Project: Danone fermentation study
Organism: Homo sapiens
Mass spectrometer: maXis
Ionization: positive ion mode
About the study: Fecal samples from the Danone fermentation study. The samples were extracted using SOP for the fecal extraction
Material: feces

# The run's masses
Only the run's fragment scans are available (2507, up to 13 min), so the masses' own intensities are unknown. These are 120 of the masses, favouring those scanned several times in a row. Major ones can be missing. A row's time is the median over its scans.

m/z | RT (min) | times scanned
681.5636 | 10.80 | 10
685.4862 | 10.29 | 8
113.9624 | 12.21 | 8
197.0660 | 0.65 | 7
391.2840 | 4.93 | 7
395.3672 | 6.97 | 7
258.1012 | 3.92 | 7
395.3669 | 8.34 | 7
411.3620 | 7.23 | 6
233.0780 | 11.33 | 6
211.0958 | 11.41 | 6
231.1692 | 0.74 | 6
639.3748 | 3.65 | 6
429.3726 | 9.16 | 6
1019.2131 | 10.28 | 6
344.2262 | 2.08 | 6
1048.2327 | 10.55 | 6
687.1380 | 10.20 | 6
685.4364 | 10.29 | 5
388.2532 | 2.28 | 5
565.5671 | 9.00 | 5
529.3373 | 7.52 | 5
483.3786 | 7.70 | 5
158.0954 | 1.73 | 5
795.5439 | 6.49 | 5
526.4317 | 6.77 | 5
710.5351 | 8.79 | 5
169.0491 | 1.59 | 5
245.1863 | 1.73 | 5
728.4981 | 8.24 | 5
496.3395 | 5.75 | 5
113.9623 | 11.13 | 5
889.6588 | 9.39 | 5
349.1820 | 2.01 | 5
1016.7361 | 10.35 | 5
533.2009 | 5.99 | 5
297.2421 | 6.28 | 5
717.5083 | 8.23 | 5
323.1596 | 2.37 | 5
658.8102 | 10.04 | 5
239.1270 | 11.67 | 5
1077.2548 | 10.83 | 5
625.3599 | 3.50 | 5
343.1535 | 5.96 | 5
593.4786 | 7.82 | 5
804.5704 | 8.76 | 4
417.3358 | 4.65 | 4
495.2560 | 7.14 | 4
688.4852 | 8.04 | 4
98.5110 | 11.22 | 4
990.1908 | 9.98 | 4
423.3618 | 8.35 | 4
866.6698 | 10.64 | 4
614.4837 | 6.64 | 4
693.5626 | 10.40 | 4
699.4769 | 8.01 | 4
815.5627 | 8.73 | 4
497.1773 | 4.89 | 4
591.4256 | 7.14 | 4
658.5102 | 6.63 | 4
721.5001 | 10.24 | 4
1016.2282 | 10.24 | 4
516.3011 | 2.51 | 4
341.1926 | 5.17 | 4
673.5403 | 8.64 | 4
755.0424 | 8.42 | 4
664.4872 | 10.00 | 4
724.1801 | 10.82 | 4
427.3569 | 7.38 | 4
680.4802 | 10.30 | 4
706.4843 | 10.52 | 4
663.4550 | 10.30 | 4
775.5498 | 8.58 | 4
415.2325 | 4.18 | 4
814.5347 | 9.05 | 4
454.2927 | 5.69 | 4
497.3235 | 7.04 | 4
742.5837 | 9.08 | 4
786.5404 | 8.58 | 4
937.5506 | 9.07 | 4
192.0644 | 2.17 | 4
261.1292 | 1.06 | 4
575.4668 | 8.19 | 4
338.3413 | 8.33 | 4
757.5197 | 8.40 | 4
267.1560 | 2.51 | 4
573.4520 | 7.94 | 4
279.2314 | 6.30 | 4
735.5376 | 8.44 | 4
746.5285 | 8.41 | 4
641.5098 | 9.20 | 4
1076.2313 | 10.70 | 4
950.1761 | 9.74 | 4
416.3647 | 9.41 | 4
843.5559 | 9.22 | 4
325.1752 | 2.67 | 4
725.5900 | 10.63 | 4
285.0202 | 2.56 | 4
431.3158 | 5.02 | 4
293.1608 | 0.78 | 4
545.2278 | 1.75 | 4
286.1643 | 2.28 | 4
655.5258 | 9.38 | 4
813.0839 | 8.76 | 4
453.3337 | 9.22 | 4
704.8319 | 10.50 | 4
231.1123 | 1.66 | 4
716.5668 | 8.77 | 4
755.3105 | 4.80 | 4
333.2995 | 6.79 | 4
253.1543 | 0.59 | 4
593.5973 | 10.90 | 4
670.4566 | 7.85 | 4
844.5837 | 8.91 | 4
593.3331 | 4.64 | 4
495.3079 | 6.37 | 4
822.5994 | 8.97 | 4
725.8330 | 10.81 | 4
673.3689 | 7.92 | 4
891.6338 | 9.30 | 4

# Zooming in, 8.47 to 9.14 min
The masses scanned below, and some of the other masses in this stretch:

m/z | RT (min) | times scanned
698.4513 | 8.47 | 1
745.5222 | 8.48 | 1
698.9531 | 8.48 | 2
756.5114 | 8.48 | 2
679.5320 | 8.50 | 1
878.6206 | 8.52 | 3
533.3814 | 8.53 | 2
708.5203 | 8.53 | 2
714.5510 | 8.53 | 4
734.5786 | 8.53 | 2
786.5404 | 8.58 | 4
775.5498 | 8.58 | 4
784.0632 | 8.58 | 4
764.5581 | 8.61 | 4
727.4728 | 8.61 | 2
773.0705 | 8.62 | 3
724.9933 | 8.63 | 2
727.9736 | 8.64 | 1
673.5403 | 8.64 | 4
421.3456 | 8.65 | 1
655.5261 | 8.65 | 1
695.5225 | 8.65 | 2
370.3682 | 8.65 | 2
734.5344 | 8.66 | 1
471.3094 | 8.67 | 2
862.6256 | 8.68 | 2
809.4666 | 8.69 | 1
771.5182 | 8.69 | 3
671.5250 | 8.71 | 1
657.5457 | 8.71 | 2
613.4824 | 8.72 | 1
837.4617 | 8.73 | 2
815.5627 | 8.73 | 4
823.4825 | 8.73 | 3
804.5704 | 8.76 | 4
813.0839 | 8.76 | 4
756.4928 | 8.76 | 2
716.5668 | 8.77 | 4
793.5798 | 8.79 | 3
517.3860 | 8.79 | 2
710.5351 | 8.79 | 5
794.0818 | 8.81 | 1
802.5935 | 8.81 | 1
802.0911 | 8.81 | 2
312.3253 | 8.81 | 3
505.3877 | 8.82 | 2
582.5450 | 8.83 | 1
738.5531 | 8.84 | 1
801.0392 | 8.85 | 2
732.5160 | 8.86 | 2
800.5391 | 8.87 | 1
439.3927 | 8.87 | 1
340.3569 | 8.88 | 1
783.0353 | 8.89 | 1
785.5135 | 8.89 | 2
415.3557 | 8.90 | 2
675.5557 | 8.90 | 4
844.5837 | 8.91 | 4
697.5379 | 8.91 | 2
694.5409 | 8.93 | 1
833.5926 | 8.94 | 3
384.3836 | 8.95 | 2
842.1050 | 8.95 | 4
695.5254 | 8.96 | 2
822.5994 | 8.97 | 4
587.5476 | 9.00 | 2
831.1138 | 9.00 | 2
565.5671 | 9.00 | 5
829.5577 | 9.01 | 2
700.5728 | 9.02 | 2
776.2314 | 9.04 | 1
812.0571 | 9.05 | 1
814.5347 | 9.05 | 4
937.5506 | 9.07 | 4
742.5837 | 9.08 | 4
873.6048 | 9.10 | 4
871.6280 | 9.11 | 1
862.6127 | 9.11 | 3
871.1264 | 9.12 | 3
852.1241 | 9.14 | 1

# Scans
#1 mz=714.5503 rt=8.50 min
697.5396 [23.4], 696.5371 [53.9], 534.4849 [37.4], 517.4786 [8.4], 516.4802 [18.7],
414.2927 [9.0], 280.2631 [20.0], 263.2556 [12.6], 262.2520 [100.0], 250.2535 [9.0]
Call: A weak lead: HexCer 34:2;O3, C40H75NO9, [M+H]+.
Peak formulas, by exact mass:
262.2520 C18H32N+
280.2631 C18H34NO+
517.4786 C31H65O5+
534.4849 C34H64NO3+
696.5371 C40H74NO8+ loss of H2O

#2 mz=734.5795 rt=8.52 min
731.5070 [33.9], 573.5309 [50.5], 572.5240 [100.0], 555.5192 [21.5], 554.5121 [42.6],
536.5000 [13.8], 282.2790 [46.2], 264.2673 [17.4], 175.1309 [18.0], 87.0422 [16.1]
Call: Likely formula C40H79NO10 ([M+H]+, ion C40H80NO10+). Class: Sphingolipids.
Peak formulas, by exact mass:
264.2673 C18H34N+
282.2790 C18H36NO+
536.5000 C34H66NO3+
554.5121 C34H68NO4+
572.5240 C34H70NO5+

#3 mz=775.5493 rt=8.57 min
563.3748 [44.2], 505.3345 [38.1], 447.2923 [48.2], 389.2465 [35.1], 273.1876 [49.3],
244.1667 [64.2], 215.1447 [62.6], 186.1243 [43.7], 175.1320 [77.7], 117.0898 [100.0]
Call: No confident formula. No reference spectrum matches.

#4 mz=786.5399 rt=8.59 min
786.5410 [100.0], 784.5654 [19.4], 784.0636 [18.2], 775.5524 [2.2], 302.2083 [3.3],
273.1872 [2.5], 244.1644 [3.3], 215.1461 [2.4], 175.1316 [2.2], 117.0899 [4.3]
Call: Best ion formula, uncertain: C44H78NNaO7P+. Another ion of the same compound would help confirm this.

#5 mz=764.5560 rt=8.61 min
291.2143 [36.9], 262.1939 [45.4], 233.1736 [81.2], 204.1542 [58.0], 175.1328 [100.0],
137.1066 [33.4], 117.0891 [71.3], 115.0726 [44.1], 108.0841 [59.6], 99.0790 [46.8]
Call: Best ion formula, uncertain: C44H79NO7P+. This scan alone may not settle the call.

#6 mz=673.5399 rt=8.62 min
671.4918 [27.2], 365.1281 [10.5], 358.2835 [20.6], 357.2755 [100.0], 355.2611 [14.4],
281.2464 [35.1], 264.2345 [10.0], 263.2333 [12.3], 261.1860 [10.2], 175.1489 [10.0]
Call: Likely CCCCCCCCC=CCCCCCCCC(=O)OC1CCC2(C)C(C1)CC(O)C1C2CC(O)C2(C)C(C(C)CCC(=O)O)CCC12 or a close isomer (C42H72O6, [M+H]+). Class: Steroids and steroid derivatives.
Peak formulas, by exact mass:
281.2464 C18H33O2+
355.2611 C24H35O2+
357.2755 C24H37O2+
358.2835 C24H38O2+•

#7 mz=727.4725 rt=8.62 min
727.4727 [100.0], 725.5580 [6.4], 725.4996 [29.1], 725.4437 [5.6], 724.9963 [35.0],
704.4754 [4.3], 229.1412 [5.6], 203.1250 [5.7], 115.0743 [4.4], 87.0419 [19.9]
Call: No confident formula. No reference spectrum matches.

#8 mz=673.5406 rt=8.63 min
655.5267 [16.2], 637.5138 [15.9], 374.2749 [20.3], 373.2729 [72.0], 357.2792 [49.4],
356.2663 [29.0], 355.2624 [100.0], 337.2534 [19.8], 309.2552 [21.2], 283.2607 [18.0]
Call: Likely formula C42H72O6 ([M+H]+, ion C42H73O6+). Class: Steroids and steroid derivatives.
Peak formulas, by exact mass:
283.2607 C18H35O2+
309.2552 C23H33+
355.2624 C24H35O2+
373.2729 C24H37O3+
637.5138 C42H69O4+ loss of 2 H2O
655.5267 C42H71O5+ loss of H2O

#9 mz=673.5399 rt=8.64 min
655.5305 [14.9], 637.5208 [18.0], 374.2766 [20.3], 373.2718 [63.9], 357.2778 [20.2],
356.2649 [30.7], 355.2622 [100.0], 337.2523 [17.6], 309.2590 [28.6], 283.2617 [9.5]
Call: Likely formula C42H72O6 ([M+H]+, ion C42H73O6+).
Structure candidates for C42H72O6 [M+H]+, most likely first:
CCCCCCC(O)CCCCCCCCCCC(=O)OC1CCC2(C)C(CCC3C2CC(=O)C2(C)C(C(C)CCC(=O)O)CCC32)C1 (in silico) (0.09)
CCCCCCCCC=CCCCCCCCC(=O)OC1CCC2(C)C(C1)CC(O)C1C2CC(O)C2(C)C(C(C)CCC(=O)O)CCC12 (0.07)
something else (0.84)
Peak formulas, by exact mass:
283.2617 C18H35O2+
337.2523 C24H33O+
355.2622 C24H35O2+
357.2778 C24H37O2+
373.2718 C24H37O3+

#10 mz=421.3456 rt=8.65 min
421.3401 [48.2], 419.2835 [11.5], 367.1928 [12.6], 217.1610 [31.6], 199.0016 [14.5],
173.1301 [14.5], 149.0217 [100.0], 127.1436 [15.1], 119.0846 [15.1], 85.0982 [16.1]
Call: Best ion formula, uncertain: C30H45O+. This scan alone may not settle the call. Some main peaks are unassigned, so the spectrum may be mixed.

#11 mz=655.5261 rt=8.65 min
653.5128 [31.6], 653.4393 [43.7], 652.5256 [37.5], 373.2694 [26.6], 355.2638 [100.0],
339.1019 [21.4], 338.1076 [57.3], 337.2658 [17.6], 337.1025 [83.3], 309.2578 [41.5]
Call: Ion formula C42H71O5+; adduct and structure open. This scan alone may not settle the call.

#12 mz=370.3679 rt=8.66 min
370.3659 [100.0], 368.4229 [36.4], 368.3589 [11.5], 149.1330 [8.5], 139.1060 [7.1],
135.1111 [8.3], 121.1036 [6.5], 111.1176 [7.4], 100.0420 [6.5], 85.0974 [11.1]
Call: Best ion formula, uncertain: C23H48NO2+.

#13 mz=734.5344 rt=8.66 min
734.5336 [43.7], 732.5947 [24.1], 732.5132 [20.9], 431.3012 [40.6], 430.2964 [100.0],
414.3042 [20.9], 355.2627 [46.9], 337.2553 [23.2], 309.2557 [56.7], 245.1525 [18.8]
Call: Best ion formula, uncertain: C41H72N3O8+. This scan alone may not settle the call.
Structure candidates for C41H71N3O8 [M+H]+, most likely first:
CCCCCCCCOC(=O)CCC(C)C1CCC2C3C(OC(=O)CCN)CC4CC(OC(=O)CCN)CCC4(C)C3CC(OC(=O)CCN)C12C (0.30)
CCCCCCCOC(=O)CCC(C)C1CCC2C3C(OC(=O)CCCN)CC4CC(OC(=O)CCN)CCC4(C)C3CC(OC(=O)CCN)C12C (0.03)
something else (0.67)
Peak formulas, by exact mass:
245.1525 C16H21O2+
309.2557 C23H33+
355.2627 C24H35O2+
734.5336 C41H72N3O8+ precursor

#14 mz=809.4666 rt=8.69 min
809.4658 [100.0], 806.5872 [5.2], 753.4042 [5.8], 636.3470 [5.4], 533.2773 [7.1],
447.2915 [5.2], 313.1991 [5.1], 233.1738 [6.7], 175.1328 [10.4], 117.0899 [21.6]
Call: Best ion formula, uncertain: C43H69O14+.
Peak formulas, by exact mass:
117.0899 C6H13O2+
175.1328 C9H19O3+
233.1738 C12H25O4+
313.1991 C17H29O5+
447.2915 C23H43O8+
533.2773 C22H45O14+
636.3470 C34H52O11+•
753.4042 C39H61O14+ loss of C4H8
809.4658 C43H69O14+ precursor

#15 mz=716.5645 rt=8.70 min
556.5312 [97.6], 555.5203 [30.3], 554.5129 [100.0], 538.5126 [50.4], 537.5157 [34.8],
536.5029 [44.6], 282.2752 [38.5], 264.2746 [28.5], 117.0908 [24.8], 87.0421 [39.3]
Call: Ion formula C40H78NO9+; adduct and structure open. This scan alone may not settle the call.

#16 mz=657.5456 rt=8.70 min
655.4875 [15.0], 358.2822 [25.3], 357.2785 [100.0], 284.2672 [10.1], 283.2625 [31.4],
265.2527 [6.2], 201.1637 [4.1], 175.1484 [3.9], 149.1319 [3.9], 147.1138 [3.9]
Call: Likely formula C42H72O5 ([M+H]+, ion C42H73O5+). Class: Steroids and steroid derivatives. This scan alone may not settle the call.
Structure candidates for C42H72O5 [M+H]+, most likely first:
CCCCCCCCC=CCCCCCCCC(=O)OC1CCC2(C)C(CCC3C2CC(O)C2(C)C(C(C)CCC(=O)O)CCC32)C1 (0.23)
CCCCCCCCC=CCCCCCCCC(=O)OC1CCC2(C)C(C1)CC(O)C1C2CCC2(C)C(C(C)CCC(=O)O)CCC12 (in silico) (0.06)
CCCCCCCCC=CCCCCCCCC(=O)OC1CC2CC(O)CCC2(C)C2CCC3(C)C(C(C)CCC(=O)O)CCC3C12 (0.03)
something else (0.68)
Peak formulas, by exact mass:
201.1637 C15H21+
283.2625 C18H35O2+
357.2785 C24H37O2+

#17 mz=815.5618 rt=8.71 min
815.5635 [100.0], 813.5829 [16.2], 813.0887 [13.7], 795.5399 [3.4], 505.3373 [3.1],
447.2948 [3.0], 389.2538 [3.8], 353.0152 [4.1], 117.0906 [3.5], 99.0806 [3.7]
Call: Best ion formula, uncertain: C42H82NNaO10P+. The selected precursor is its M+1 isotope peak.

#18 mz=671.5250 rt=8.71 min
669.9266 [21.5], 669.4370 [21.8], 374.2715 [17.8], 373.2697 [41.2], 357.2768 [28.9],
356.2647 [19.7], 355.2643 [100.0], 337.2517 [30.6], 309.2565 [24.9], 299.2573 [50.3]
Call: Ion formula C42H71O6+; adduct and structure open. Class: Steroids and steroid derivatives.
Peak formulas, by exact mass:
299.2573 C18H35O3+
309.2565 C23H33+
337.2517 C24H33O+
357.2768 C24H37O2+
373.2697 C24H37O3+

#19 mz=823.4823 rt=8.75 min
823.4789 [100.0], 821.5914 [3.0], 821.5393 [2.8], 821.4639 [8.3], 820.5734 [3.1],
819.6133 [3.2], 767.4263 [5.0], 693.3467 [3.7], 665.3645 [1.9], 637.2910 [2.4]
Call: Best ion formula, uncertain: C42H72NaO14+. This scan alone may not settle the call.

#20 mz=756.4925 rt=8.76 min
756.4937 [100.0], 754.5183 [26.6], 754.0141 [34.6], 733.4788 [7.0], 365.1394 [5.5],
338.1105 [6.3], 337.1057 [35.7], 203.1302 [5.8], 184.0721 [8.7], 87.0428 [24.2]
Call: Low-mass fragments fit 87.0428 C4H7O2+. No confident formula. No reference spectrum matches.

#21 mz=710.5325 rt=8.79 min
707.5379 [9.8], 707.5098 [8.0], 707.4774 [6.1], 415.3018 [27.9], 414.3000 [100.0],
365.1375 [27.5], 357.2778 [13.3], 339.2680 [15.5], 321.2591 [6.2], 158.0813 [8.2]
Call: Best ion formula, uncertain: C44H72NO6+.
Structure candidates for C44H71NO6 [M+H]+, most likely first:
CCC=CCC=CCC=CCCCCCCCC(=O)OC1CCC2(C)C(CCC3C2CC(O)C2(C)C(C(C)CCC(=O)NCC(=O)O)CCC32)C1 (0.29)
something else (0.71)
Peak formulas, by exact mass:
158.0813 C7H12NO3+
339.2680 C24H35O+
357.2778 C24H37O2+
365.1375 C22H21O5+
414.3000 C26H40NO3+

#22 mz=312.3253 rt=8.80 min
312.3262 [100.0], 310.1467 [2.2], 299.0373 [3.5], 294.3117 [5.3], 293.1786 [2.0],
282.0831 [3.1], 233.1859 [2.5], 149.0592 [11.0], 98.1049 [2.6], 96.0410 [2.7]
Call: Best ion formula, uncertain: C20H42NO+. This scan alone may not settle the call.

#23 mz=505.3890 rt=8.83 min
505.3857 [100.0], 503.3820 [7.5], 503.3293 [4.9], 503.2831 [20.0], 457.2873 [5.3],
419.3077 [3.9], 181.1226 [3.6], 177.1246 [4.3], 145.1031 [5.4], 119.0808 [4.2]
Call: Low-mass fragments fit 119.0808 C4H11N2O2+. No confident formula. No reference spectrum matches.

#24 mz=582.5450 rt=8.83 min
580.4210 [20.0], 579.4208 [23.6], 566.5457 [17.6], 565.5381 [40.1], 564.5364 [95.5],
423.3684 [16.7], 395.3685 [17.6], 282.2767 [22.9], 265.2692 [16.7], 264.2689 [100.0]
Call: Ion formula C36H72NO4+; adduct and structure open.

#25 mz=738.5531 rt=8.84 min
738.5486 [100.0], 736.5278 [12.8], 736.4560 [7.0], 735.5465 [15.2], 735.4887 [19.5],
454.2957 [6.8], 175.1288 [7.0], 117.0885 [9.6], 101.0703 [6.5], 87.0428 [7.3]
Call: Low-mass fragments fit 101.0703 C4H9N2O+, 87.0428 C4H7O2+. No confident formula. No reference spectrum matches.

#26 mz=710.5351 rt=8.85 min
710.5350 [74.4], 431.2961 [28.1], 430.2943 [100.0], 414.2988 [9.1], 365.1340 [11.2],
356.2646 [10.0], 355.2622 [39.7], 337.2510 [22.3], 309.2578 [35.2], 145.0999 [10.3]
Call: Likely formula C44H71NO6 ([M+H]+, ion C44H72NO6+). Class: Steroids and steroid derivatives.
Structure candidates for C44H71NO6 [M+H]+, most likely first:
CCCCCC=CCC=CCCCCCCCC(=O)OC1CCC2(C)C(CCC3C2CC(=O)C2(C)C(C(C)CCC(=O)NCC(=O)O)CCC32)C1 (in silico) (0.17)
something else (0.83)
Peak formulas, by exact mass:
145.0999 C11H13+
337.2510 C24H33O+
355.2622 C24H35O2+
414.2988 C26H40NO3+
430.2943 C26H40NO4+
710.5350 C44H72NO6+ precursor

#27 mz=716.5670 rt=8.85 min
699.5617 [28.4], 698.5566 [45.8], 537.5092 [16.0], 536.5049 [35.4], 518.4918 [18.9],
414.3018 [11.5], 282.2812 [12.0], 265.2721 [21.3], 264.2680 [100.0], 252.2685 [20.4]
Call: Likely formula C40H77NO9 ([M+H]+, ion C40H78NO9+).
Peak formulas, by exact mass:
252.2685 C17H34N+
264.2680 C18H34N+
518.4918 C34H64NO2+
698.5566 C40H76NO8+ loss of H2O

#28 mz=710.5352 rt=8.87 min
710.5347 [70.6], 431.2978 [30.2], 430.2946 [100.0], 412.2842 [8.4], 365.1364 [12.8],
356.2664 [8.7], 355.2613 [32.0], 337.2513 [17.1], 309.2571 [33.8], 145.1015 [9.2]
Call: Likely formula C44H71NO6 ([M+H]+, ion C44H72NO6+). Class: Steroids and steroid derivatives.
Structure candidates for C44H71NO6 [M+H]+, most likely first:
CCCCCC=CCC=CCCCCCCCC(=O)OC1CCC2(C)C(CCC3C2CC(=O)C2(C)C(C(C)CCC(=O)NCC(=O)O)CCC32)C1 (in silico) (0.17)
something else (0.83)
Peak formulas, by exact mass:
309.2571 C23H33+
337.2513 C24H33O+
355.2613 C24H35O2+
365.1364 C22H21O5+
412.2842 C26H38NO3+
430.2946 C26H40NO4+
710.5347 C44H72NO6+ precursor

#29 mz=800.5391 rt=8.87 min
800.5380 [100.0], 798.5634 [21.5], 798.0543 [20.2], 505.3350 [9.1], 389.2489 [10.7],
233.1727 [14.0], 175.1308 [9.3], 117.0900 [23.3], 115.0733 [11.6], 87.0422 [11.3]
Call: Best ion formula, uncertain: C43H79NO10P+. This scan alone may not settle the call.

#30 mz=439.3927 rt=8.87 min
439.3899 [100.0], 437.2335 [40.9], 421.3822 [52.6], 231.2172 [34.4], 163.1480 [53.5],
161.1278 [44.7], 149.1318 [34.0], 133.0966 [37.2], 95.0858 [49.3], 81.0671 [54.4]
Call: Best ion formula, uncertain: C31H51O+.

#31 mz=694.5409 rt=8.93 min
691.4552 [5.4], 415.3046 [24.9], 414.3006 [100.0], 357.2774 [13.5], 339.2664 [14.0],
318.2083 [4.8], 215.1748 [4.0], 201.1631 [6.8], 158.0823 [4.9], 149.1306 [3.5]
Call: Best ion formula, uncertain: C44H72NO5+. Another ion of the same compound would help confirm this.

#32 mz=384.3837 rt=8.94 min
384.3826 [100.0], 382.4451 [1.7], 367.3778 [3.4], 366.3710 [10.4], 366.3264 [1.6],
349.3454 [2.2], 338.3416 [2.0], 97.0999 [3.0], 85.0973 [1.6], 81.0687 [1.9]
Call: Ion formula C24H50NO2+; adduct and structure open.
Peak formulas, by exact mass:
81.0687 C6H9+
97.0999 C7H13+
338.3416 C22H44NO+ loss of C2H6O
349.3454 C24H45O+ loss of H2O + NH3
366.3710 C24H48NO+ loss of H2O
384.3826 C24H50NO2+ precursor

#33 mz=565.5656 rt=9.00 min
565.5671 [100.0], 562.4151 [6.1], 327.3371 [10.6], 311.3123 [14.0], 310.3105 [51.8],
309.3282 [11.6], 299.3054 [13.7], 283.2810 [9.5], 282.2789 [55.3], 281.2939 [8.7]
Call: Likely N-[2-(hexadecanoylamino)ethyl]octadecanamide, CCCCCCCCCCCCCCCCCC(=O)NCCNC(=O)CCCCCCCCCCCCCCC or a close isomer (C36H72N2O2, [M+H]+). Class: Fatty Acyls. This scan alone may not settle the call.
Peak formulas, by exact mass:
281.2939 C18H37N2+
282.2789 C18H36NO+
299.3054 C18H39N2O+
310.3105 C20H40NO+
565.5671 C36H73N2O2+ precursor

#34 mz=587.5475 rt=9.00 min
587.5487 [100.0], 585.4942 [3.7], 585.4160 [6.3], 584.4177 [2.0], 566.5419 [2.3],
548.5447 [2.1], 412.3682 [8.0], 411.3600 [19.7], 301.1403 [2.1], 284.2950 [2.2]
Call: Elutes with scan 33, and the two masses fit one molecule, C36H72N2O2, as [M+H]+ there and [M+Na]+ here. So this ion is probably C36H72N2NaO2+.

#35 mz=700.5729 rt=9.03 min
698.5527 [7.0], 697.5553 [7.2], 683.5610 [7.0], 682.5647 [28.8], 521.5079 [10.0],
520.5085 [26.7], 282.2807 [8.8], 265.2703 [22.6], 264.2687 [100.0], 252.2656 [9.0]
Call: Level 3: HexCer 18:1;O2/16:0 | C40H77NO8 | [M+H]+.
Peak formulas, by exact mass:
520.5085 C34H66NO2+
521.5079 C38H65+

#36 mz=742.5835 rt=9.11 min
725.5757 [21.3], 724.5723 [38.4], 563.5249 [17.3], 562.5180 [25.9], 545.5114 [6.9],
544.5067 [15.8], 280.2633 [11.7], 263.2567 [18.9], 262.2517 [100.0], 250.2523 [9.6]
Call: Likely formula C42H79NO9 ([M+H]+, ion C42H80NO9+).
Peak formulas, by exact mass:
250.2523 C17H32N+
262.2517 C18H32N+
280.2633 C18H34NO+
544.5067 C36H66NO2+
562.5180 C36H68NO3+
725.5757 C42H79NO8+•

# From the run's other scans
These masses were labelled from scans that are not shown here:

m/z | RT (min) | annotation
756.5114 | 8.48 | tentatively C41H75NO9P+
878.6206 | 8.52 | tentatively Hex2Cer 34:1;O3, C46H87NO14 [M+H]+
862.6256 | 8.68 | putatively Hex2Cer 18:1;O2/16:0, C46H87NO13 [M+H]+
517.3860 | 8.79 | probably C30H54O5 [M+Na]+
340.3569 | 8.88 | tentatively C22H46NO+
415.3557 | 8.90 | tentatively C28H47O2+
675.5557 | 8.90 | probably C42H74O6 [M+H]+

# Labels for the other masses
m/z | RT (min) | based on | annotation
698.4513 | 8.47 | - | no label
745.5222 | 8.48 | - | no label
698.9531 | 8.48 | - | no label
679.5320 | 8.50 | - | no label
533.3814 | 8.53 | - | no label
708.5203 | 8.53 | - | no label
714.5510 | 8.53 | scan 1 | tentatively HexCer 34:2;O3, C40H75NO9 [M+H]+
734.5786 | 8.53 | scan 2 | probably C40H79NO10 [M+H]+
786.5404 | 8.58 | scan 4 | tentatively C44H78NNaO7P+
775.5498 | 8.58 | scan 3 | no label
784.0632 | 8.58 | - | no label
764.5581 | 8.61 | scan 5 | tentatively C44H79NO7P+
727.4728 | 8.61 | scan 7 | no label
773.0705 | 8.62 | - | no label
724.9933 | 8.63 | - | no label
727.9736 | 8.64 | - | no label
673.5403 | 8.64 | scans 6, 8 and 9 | likely CCCCCCCCC=CCCCCCCCC(=O)OC1CCC2(C)C(C1)CC(O)C1C2CC(O)C2(C)C(C(C)CCC(=O)O)CCC12 or an isomer, C42H72O6 [M+H]+
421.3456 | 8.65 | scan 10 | tentatively C30H45O+ (the spectrum may be mixed)
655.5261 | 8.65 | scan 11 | probably C42H71O5+
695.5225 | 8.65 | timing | probably [M+Na]+ of the molecule that gives 673.5403 (C42H72O6)
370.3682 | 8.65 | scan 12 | tentatively C23H48NO2+
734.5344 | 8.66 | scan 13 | tentatively C41H72N3O8+
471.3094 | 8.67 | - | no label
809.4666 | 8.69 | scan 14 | tentatively C43H69O14+
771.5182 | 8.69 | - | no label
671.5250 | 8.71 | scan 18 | C42H71O6+
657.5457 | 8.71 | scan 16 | probably C42H72O5 [M+H]+
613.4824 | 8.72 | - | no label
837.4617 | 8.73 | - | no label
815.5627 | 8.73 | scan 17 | perhaps an isotope peak of C42H82NNaO10P+
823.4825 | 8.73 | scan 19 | tentatively C42H72NaO14+
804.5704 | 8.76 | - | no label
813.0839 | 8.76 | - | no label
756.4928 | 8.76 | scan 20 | no label
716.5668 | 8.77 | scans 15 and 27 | probably C40H77NO9 [M+H]+
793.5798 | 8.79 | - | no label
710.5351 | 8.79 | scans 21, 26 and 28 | probably C44H71NO6 [M+H]+
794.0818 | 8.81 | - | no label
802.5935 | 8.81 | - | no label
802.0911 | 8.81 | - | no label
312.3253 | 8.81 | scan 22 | tentatively C20H42NO+
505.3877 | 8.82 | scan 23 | no label
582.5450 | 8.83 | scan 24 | probably C36H72NO4+
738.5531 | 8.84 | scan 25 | no label
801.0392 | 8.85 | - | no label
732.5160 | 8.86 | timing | probably [M+Na]+ of the molecule that gives 710.5351 (C44H71NO6)
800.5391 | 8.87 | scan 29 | tentatively C43H79NO10P+
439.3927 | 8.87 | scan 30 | tentatively C31H51O+
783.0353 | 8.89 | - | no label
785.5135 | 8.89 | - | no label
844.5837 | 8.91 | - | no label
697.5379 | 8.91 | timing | probably [M+Na]+ of the molecule that gives 675.5557 (C42H74O6)
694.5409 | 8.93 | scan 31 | tentatively C44H72NO5+
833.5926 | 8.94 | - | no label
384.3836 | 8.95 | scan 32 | C24H50NO2+
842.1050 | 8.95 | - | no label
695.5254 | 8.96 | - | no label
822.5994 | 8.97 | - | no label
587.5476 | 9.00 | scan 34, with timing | probably [M+Na]+ of the molecule that gives 565.5671 (likely N-[2-(hexadecanoylamino)ethyl]octadecanamide or an isomer), usually a lab contaminant
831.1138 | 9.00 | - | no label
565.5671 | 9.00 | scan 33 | likely N-[2-(hexadecanoylamino)ethyl]octadecanamide or an isomer, C36H72N2O2 [M+H]+, usually a lab contaminant
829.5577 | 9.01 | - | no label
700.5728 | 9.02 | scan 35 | HexCer 18:1;O2/16:0, C40H77NO8 [M+H]+
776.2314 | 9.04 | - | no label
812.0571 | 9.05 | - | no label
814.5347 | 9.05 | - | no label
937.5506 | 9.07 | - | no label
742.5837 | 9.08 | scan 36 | probably C42H79NO9 [M+H]+
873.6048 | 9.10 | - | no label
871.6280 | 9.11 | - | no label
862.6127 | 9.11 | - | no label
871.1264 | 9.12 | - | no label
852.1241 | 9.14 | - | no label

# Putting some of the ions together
- At 8.64 min, 2 masses probably come from one molecule, likely CCCCCCCCC=CCCCCCCCC(=O)OC1CCC2(C)C(C1)CC(O)C1C2CC(O)C2(C)C(C(C)CCC(=O)O)CCC12 or an isomer (C42H72O6): 673.5403 [M+H]+ and 695.5225 [M+Na]+.
- At 8.79 min, 2 masses probably come from one molecule, C44H71NO6: 710.5351 [M+H]+ and 732.5160 [M+Na]+.
- At 8.90 min, 2 masses probably come from one molecule, C42H74O6: 675.5557 [M+H]+ and 697.5379 [M+Na]+.
- At 9.00 min, 2 masses probably come from one molecule, likely N-[2-(hexadecanoylamino)ethyl]octadecanamide or an isomer (C36H72N2O2), usually a lab contaminant: 565.5671 [M+H]+ and 587.5476 [M+Na]+.